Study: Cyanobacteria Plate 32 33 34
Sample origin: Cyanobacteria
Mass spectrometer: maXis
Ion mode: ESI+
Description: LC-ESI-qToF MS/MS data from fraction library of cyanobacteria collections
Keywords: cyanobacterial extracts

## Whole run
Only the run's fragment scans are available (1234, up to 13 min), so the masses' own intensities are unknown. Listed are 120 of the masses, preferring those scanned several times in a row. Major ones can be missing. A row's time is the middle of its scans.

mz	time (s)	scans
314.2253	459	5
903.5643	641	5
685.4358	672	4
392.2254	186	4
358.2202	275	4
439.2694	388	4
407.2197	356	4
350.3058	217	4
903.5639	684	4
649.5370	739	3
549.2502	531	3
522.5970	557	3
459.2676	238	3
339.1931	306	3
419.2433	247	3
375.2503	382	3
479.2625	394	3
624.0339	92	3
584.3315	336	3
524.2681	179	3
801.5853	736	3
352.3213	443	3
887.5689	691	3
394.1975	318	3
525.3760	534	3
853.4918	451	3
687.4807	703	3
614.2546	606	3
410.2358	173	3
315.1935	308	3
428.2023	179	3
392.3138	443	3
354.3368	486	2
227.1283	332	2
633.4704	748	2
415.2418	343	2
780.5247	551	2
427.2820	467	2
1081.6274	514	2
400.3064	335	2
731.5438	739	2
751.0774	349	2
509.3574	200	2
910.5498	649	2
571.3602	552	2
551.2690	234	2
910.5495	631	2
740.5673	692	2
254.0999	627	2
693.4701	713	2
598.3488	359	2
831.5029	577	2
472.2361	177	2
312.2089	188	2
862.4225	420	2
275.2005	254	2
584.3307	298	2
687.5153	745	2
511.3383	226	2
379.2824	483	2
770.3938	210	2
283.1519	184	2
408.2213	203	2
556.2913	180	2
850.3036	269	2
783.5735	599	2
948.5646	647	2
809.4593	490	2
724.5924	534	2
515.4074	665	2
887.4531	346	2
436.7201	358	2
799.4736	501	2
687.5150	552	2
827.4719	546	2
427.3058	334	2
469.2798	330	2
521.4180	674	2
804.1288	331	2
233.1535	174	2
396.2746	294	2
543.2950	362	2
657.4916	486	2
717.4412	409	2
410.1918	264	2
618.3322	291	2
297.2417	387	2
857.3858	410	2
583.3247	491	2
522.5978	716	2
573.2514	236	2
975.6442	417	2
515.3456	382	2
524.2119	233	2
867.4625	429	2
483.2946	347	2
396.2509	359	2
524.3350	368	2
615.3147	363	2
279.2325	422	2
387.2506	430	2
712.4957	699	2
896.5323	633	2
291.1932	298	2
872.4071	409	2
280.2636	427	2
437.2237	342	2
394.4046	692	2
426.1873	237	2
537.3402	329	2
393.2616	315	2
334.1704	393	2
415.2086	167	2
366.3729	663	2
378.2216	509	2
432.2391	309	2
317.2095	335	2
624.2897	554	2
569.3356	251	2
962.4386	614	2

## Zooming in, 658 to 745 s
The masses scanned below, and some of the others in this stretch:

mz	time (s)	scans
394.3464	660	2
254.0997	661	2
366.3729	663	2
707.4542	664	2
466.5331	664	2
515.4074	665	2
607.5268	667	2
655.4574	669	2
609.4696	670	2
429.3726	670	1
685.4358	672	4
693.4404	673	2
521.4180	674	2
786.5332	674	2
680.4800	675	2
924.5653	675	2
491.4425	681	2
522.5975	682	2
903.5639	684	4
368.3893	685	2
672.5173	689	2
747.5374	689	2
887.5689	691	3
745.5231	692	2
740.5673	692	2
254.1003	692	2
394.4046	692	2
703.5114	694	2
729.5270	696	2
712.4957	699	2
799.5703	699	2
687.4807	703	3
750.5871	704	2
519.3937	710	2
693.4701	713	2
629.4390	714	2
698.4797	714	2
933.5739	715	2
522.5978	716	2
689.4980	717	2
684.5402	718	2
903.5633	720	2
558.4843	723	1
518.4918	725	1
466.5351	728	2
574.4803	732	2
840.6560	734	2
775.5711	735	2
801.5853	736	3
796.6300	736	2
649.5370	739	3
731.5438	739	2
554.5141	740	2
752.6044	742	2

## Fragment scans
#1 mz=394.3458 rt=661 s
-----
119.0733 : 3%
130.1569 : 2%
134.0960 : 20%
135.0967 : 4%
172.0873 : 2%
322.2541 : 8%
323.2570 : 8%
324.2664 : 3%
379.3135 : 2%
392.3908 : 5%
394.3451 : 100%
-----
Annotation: Likely DODPA, CC(C)(C)CC(C)(C)c1ccc(Nc2ccc(C(C)(C)CC(C)(C)C)cc2)cc1 (C28H43N, [M+H]+). Confidence 0.76. Class: Benzene and substituted derivatives. This scan alone may not settle the call.
Ranked candidates for C28H43N [M+H]+:
- 0.76 DODPA, CC(C)(C)CC(C)(C)c1ccc(Nc2ccc(C(C)(C)CC(C)(C)C)cc2)cc1
- 0.07 CCC(C)CC(C)(C)c1ccc(Nc2ccc(C(C)(C)CC(C)(C)C)cc2)cc1
- 0.17 not listed
Fragment ions:
- 394.3451 C28H44N+ (precursor)
- 324.2664 C23H34N+
- 322.2541 C23H32N+
- 134.0960 C9H12N+
- 119.0733 C8H9N+•

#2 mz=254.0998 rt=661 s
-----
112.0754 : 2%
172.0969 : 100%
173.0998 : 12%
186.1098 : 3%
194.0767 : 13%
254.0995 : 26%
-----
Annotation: Ion C10H17NNaO5+, likely [M+Na]+ of C10H17NO5; structure open. Confidence 0.91. Class: Carboxylic acids and derivatives.
Ranked candidates for C10H17NO5 [M+Na]+:
- 0.42 2-[acetyl(2-acetyloxyethyl)amino]ethyl acetate, CC(=O)OCCN(CCOC(C)=O)C(C)=O
- 0.04 (2-acetamido-3-acetyloxybutyl) acetate, CC(=O)NC(COC(C)=O)C(C)OC(C)=O
- 0.03 CC(=O)OCC(COC(C)=O)N(C)C(C)=O (in silico)
- 0.51 not listed
Fragment ions:
- 254.0995 C10H17NNaO5+ (precursor)
- 172.0969 C8H14NO3+

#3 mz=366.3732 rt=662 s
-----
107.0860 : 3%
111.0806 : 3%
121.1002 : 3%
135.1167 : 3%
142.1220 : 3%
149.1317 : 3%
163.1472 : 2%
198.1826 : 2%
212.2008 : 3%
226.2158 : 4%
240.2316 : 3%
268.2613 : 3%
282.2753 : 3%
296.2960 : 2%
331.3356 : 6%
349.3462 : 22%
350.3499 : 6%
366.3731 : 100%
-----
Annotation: The ion is C24H48NO+. Confidence 1.00. Class: Fatty Acyls.
Fragment ions:
- 366.3731 C24H48NO+ (precursor)
- 349.3462 C24H45O+
- 331.3356 C24H43+
- 296.2960 C19H38NO+
- 240.2316 C15H30NO+
- 226.2158 C14H28NO+
- 212.2008 C13H26NO+
- 163.1472 C12H19+
- 149.1317 C11H17+
- 142.1220 C8H16NO+
- 135.1167 C10H15+
- 121.1002 C9H13+
- 111.0806 C7H11O+
- 107.0860 C8H11+

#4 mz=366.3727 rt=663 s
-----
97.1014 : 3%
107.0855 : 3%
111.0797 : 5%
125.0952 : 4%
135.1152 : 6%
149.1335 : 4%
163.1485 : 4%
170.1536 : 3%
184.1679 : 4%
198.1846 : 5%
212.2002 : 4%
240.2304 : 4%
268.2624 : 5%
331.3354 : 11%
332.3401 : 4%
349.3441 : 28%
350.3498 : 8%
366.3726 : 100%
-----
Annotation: The ion is C24H48NO+. Confidence 1.00. Class: Fatty Acyls.
Fragment ions:
- 366.3726 C24H48NO+ (precursor)
- 349.3441 C24H45O+
- 331.3354 C24H43+
- 268.2624 C17H34NO+
- 240.2304 C15H30NO+
- 212.2002 C13H26NO+
- 198.1846 C12H24NO+
- 170.1536 C10H20NO+
- 163.1485 C12H19+
- 125.0952 C8H13O+
- 111.0797 C7H11O+
- 107.0855 C8H11+
- 97.1014 C7H13+

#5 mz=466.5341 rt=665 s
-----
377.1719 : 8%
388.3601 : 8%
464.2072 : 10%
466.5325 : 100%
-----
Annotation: Ion formula probably C32H68N+.

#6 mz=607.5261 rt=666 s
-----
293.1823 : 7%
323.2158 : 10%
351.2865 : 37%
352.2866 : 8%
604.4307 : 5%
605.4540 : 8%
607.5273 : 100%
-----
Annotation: Precursor ion composition C35H65F2N6+; no structure assigned.
Fragment ions:
- 607.5273 C35H65F2N6+ (precursor)
- 352.2866 C19H35FN5+
- 351.2865 C23H37F2+
- 323.2158 C23H28F+
- 293.1823 C17H23F2N2+

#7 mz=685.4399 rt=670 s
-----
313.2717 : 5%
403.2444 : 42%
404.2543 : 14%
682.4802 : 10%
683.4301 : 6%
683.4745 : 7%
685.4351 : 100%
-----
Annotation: Ion formula probably C42H63NaO4P+. This ion alone may not settle the call.

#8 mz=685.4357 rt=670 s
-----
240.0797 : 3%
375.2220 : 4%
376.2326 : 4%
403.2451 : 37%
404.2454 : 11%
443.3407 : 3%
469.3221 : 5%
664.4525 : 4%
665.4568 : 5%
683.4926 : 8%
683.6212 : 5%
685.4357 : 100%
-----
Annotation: Ion formula probably C42H63NaO4P+. This ion alone may not settle the call.

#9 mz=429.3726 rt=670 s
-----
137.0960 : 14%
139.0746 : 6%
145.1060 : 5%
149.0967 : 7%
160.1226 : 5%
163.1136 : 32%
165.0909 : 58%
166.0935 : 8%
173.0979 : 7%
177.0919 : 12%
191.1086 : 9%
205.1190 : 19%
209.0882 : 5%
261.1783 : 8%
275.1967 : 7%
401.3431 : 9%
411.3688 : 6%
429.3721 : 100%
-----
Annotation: The ion is C29H49O2+. This scan alone may not settle the call. Confidence 0.95.
Fragment ions:
- 429.3721 C29H49O2+ (precursor)
- 401.3431 C27H45O2+
- 177.0919 C11H13O2+
- 165.0909 C10H13O2+
- 149.0967 C10H13O+
- 139.0746 C8H11O2+
- 137.0960 C9H13O+

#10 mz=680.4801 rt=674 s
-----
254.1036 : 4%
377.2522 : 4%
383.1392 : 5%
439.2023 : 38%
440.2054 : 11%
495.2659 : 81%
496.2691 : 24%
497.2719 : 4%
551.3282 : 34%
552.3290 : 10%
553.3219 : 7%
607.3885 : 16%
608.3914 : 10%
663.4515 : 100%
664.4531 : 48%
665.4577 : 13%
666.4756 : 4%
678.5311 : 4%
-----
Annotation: Ion formula probably C42H67NO4P+. Confidence 0.86. Class: Organic phosphoric acids and derivatives.
Fragment ions:
- 663.4515 C42H64O4P+
- 607.3885 C38H56O4P+
- 551.3282 C34H48O4P+
- 495.2659 C30H40O4P+
- 439.2023 C26H32O4P+
- 383.1392 C22H24O4P+

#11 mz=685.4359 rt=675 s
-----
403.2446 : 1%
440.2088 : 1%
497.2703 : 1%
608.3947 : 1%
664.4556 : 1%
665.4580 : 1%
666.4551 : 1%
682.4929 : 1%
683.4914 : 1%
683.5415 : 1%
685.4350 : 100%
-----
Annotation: Ion formula probably C42H63NaO4P+. This ion alone may not settle the call.

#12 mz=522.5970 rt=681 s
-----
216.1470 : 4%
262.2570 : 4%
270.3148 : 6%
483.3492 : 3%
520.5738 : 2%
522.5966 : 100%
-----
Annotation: The ion is C36H76N+.

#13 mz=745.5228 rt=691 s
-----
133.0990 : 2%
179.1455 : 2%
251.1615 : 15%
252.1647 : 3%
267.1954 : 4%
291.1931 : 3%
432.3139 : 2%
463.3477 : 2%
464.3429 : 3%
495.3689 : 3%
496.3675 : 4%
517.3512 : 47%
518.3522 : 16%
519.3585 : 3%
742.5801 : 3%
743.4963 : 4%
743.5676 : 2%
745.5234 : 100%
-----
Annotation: Ion C42H74NaO9+, likely [M+Na]+ of C42H74O9; structure open. Confidence 0.95. Class: Glycerolipids.
Fragment ions:
- 745.5234 C42H74NaO9+ (precursor)
- 495.3689 C29H51O6+
- 291.1931 C16H28NaO3+
- 267.1954 C16H27O3+
- 251.1615 C13H24NaO3+

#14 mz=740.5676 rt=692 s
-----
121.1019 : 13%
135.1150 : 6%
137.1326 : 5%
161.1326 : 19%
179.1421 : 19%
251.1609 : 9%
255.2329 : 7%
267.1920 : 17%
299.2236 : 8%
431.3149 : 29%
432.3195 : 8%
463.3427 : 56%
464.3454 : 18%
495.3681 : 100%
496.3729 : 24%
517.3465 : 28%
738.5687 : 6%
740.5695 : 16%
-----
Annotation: Elutes with scan 13, and the two masses fit one molecule, C42H74O9, as [M+Na]+ there and [M+NH4]+ here. So this ion is probably C42H78NO9+.
Fragment ions:
- 740.5695 C42H78NO9+ (precursor)
- 495.3681 C29H51O6+
- 463.3427 C28H47O5+
- 255.2329 C16H31O2+
- 179.1421 C12H19O+
- 161.1326 C12H17+
- 137.1326 C10H17+
- 121.1019 C9H13+

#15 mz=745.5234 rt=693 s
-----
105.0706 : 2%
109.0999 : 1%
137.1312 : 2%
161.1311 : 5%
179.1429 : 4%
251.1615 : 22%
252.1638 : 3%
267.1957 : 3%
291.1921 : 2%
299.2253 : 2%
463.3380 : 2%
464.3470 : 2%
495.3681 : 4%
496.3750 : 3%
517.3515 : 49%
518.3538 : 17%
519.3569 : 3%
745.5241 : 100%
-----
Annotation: Ion C42H74NaO9+, likely [M+Na]+ of C42H74O9; structure open. Confidence 0.96. Class: Glycerolipids.
Fragment ions:
- 745.5241 C42H74NaO9+ (precursor)
- 267.1957 C16H27O3+
- 251.1615 C13H24NaO3+
- 179.1429 C12H19O+

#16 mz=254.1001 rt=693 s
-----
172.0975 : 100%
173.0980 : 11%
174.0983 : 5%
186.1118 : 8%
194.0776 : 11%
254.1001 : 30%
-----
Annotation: Ion C10H17NNaO5+, likely [M+Na]+ of C10H17NO5; structure open. Confidence 0.91. Class: Carboxylic acids and derivatives.
Ranked candidates for C10H17NO5 [M+Na]+:
- 0.42 2-[acetyl(2-acetyloxyethyl)amino]ethyl acetate, CC(=O)OCCN(CCOC(C)=O)C(C)=O
- 0.04 (2-acetamido-3-acetyloxybutyl) acetate, CC(=O)NC(COC(C)=O)C(C)OC(C)=O
- 0.03 CC(=O)OCC(COC(C)=O)N(C)C(C)=O (in silico)
- 0.51 not listed
Fragment ions:
- 254.1001 C10H17NNaO5+ (precursor)
- 194.0776 C8H13NNaO3+
- 186.1118 C9H16NO3+
- 172.0975 C8H14NO3+

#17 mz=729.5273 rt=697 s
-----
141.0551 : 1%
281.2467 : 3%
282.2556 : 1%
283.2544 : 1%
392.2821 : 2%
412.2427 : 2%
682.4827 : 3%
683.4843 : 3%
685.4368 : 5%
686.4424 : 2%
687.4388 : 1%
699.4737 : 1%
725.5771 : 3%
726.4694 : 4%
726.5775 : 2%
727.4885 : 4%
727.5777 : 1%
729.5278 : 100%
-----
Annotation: Mass differences fit C2H6O to 683.4843. Low-mass fragments fit 141.0551 C7H9O3+.

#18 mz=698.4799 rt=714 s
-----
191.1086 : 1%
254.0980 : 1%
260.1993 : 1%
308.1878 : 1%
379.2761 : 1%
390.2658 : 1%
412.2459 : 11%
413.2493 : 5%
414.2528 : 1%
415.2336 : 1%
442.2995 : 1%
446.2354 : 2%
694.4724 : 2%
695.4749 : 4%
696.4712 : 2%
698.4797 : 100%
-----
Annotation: Ion formula probably C38H69NO8P+. This scan alone may not settle the call.

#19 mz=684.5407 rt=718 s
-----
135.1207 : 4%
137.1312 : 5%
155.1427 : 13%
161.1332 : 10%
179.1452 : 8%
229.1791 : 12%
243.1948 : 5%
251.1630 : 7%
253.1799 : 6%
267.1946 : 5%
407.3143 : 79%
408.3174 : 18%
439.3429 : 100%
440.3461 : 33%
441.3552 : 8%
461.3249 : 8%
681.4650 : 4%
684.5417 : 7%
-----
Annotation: Ion C39H74NO8+, likely [M+NH4]+ of C39H70O8; structure open. Confidence 0.91.
Fragment ions:
- 684.5417 C39H74NO8+ (precursor)
- 441.3552 C26H49O5+
- 439.3429 C26H47O5+
- 407.3143 C25H43O4+
- 267.1946 C16H27O3+
- 253.1799 C15H25O3+
- 251.1630 C15H23O3+
- 243.1948 C14H27O3+
- 229.1791 C13H25O3+
- 161.1332 C12H17+
- 155.1427 C10H19O+

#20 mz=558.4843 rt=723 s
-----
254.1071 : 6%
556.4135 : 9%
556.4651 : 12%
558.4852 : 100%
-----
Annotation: Ion formula probably C34H65NNaO3+. This scan alone may not settle the call.

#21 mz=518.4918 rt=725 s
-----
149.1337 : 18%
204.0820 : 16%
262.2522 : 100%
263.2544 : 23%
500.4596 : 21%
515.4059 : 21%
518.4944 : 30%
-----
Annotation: Tentatively the lipid Cer 34:2;O2 (C34H65NO3, [M+H-H2O]+). Confidence 0.57.
Fragment ions:
- 518.4944 C34H64NO2+ (precursor)
- 500.4596 C34H60O2+•
- 262.2522 C18H32N+

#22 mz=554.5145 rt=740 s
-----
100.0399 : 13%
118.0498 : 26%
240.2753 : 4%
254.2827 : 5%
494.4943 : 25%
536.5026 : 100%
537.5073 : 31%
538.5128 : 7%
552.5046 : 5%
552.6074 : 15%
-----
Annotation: Ion C34H68NO4+, likely [M+H]+ of C34H67NO4; structure open. Confidence 0.98.
Fragment ions:
- 536.5026 C34H66NO3+
- 494.4943 C32H64NO2+
- 254.2827 C17H36N+
- 118.0498 C4H8NO3+
- 100.0399 C4H6NO2+

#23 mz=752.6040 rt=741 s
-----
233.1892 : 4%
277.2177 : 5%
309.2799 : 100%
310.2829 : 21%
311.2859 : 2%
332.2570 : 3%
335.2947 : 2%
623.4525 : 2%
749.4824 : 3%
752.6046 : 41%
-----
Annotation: Ion C44H82NO8+, likely [M+NH4]+ of C44H78O8; structure open. Confidence 0.92. Class: Benzene and substituted derivatives.
Ranked candidates for C44H78O8 [M+NH4]+:
- 0.20 CCCCCCCCC=CCCCCCCCC(=O)OCCOCCOCCOCCOCCOCCOc1ccc(CCCCCCCC)cc1 (in silico)
- 0.80 not listed
Fragment ions:
- 752.6046 C44H82NO8+ (precursor)
- 309.2799 C20H37O2+
- 277.2177 C18H29O2+
- 233.1892 C16H25O+

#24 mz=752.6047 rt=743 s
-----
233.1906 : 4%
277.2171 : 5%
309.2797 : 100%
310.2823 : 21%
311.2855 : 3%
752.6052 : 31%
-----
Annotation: Ion C44H82NO8+, likely [M+NH4]+ of C44H78O8; structure open. Confidence 0.92. Class: Benzene and substituted derivatives.
Ranked candidates for C44H78O8 [M+NH4]+:
- 0.20 CCCCCCCCC=CCCCCCCCC(=O)OCCOCCOCCOCCOCCOCCOc1ccc(CCCCCCCC)cc1 (in silico)
- 0.80 not listed
Fragment ions:
- 752.6052 C44H82NO8+ (precursor)
- 309.2797 C20H37O2+
- 277.2171 C18H29O2+
- 233.1906 C16H25O+

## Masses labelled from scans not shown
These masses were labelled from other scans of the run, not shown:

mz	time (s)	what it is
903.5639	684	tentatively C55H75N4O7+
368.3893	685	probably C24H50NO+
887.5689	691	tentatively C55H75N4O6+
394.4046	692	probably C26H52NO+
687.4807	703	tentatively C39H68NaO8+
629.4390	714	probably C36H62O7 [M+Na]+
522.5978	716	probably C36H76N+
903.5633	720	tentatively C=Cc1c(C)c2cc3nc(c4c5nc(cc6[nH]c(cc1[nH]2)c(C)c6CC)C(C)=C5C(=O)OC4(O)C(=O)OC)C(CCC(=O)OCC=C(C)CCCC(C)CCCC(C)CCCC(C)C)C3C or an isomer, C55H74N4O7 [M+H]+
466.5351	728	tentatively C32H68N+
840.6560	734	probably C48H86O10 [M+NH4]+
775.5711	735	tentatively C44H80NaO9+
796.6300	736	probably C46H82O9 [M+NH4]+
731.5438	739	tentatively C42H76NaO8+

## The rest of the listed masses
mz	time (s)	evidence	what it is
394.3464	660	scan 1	likely DODPA, C28H43N [M+H]+, usually a lab contaminant
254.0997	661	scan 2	probably C10H17NO5 [M+Na]+
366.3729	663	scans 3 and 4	C24H48NO+
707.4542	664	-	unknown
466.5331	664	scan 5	tentatively C32H68N+
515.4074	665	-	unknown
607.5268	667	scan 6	C35H65F2N6+
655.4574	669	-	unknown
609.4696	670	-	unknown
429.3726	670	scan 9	probably C29H49O2+
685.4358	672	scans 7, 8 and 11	tentatively C42H63NaO4P+
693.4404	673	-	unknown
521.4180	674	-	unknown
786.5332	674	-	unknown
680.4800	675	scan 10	tentatively C42H67NO4P+
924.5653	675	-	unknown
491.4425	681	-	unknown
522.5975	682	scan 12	probably C36H76N+
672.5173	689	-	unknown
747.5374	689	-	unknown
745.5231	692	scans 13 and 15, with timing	probably [M+Na]+ of the molecule that gives 740.5673 (C42H74O9)
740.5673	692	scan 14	probably C42H74O9 [M+NH4]+
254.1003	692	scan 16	probably C10H17NO5 [M+Na]+
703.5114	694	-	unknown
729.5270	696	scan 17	unknown
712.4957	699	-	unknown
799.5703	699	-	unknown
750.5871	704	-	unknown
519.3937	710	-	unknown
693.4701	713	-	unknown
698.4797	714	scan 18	tentatively C38H69NO8P+
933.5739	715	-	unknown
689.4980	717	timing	probably [M+Na]+ of the molecule that gives 684.5402 (C39H70O8)
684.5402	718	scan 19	probably C39H70O8 [M+NH4]+
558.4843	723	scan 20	tentatively C34H65NNaO3+
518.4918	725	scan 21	tentatively Cer 34:2;O2, C34H65NO3 [M+H-H2O]+
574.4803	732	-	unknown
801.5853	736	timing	probably [M+Na]+ of the molecule that gives 796.6300 (C46H82O9)
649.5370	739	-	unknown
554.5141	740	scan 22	probably C34H67NO4 [M+H]+
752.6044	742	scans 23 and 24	probably C44H78O8 [M+NH4]+

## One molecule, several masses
- At 692 s, 2 masses probably come from one molecule, C42H74O9: 740.5673 [M+NH4]+ and 745.5231 [M+Na]+.
- At 718 s, 2 masses probably come from one molecule, C39H70O8: 684.5402 [M+NH4]+ and 689.4980 [M+Na]+.
- At 736 s, 2 masses probably come from one molecule, C46H82O9: 796.6300 [M+NH4]+ and 801.5853 [M+Na]+.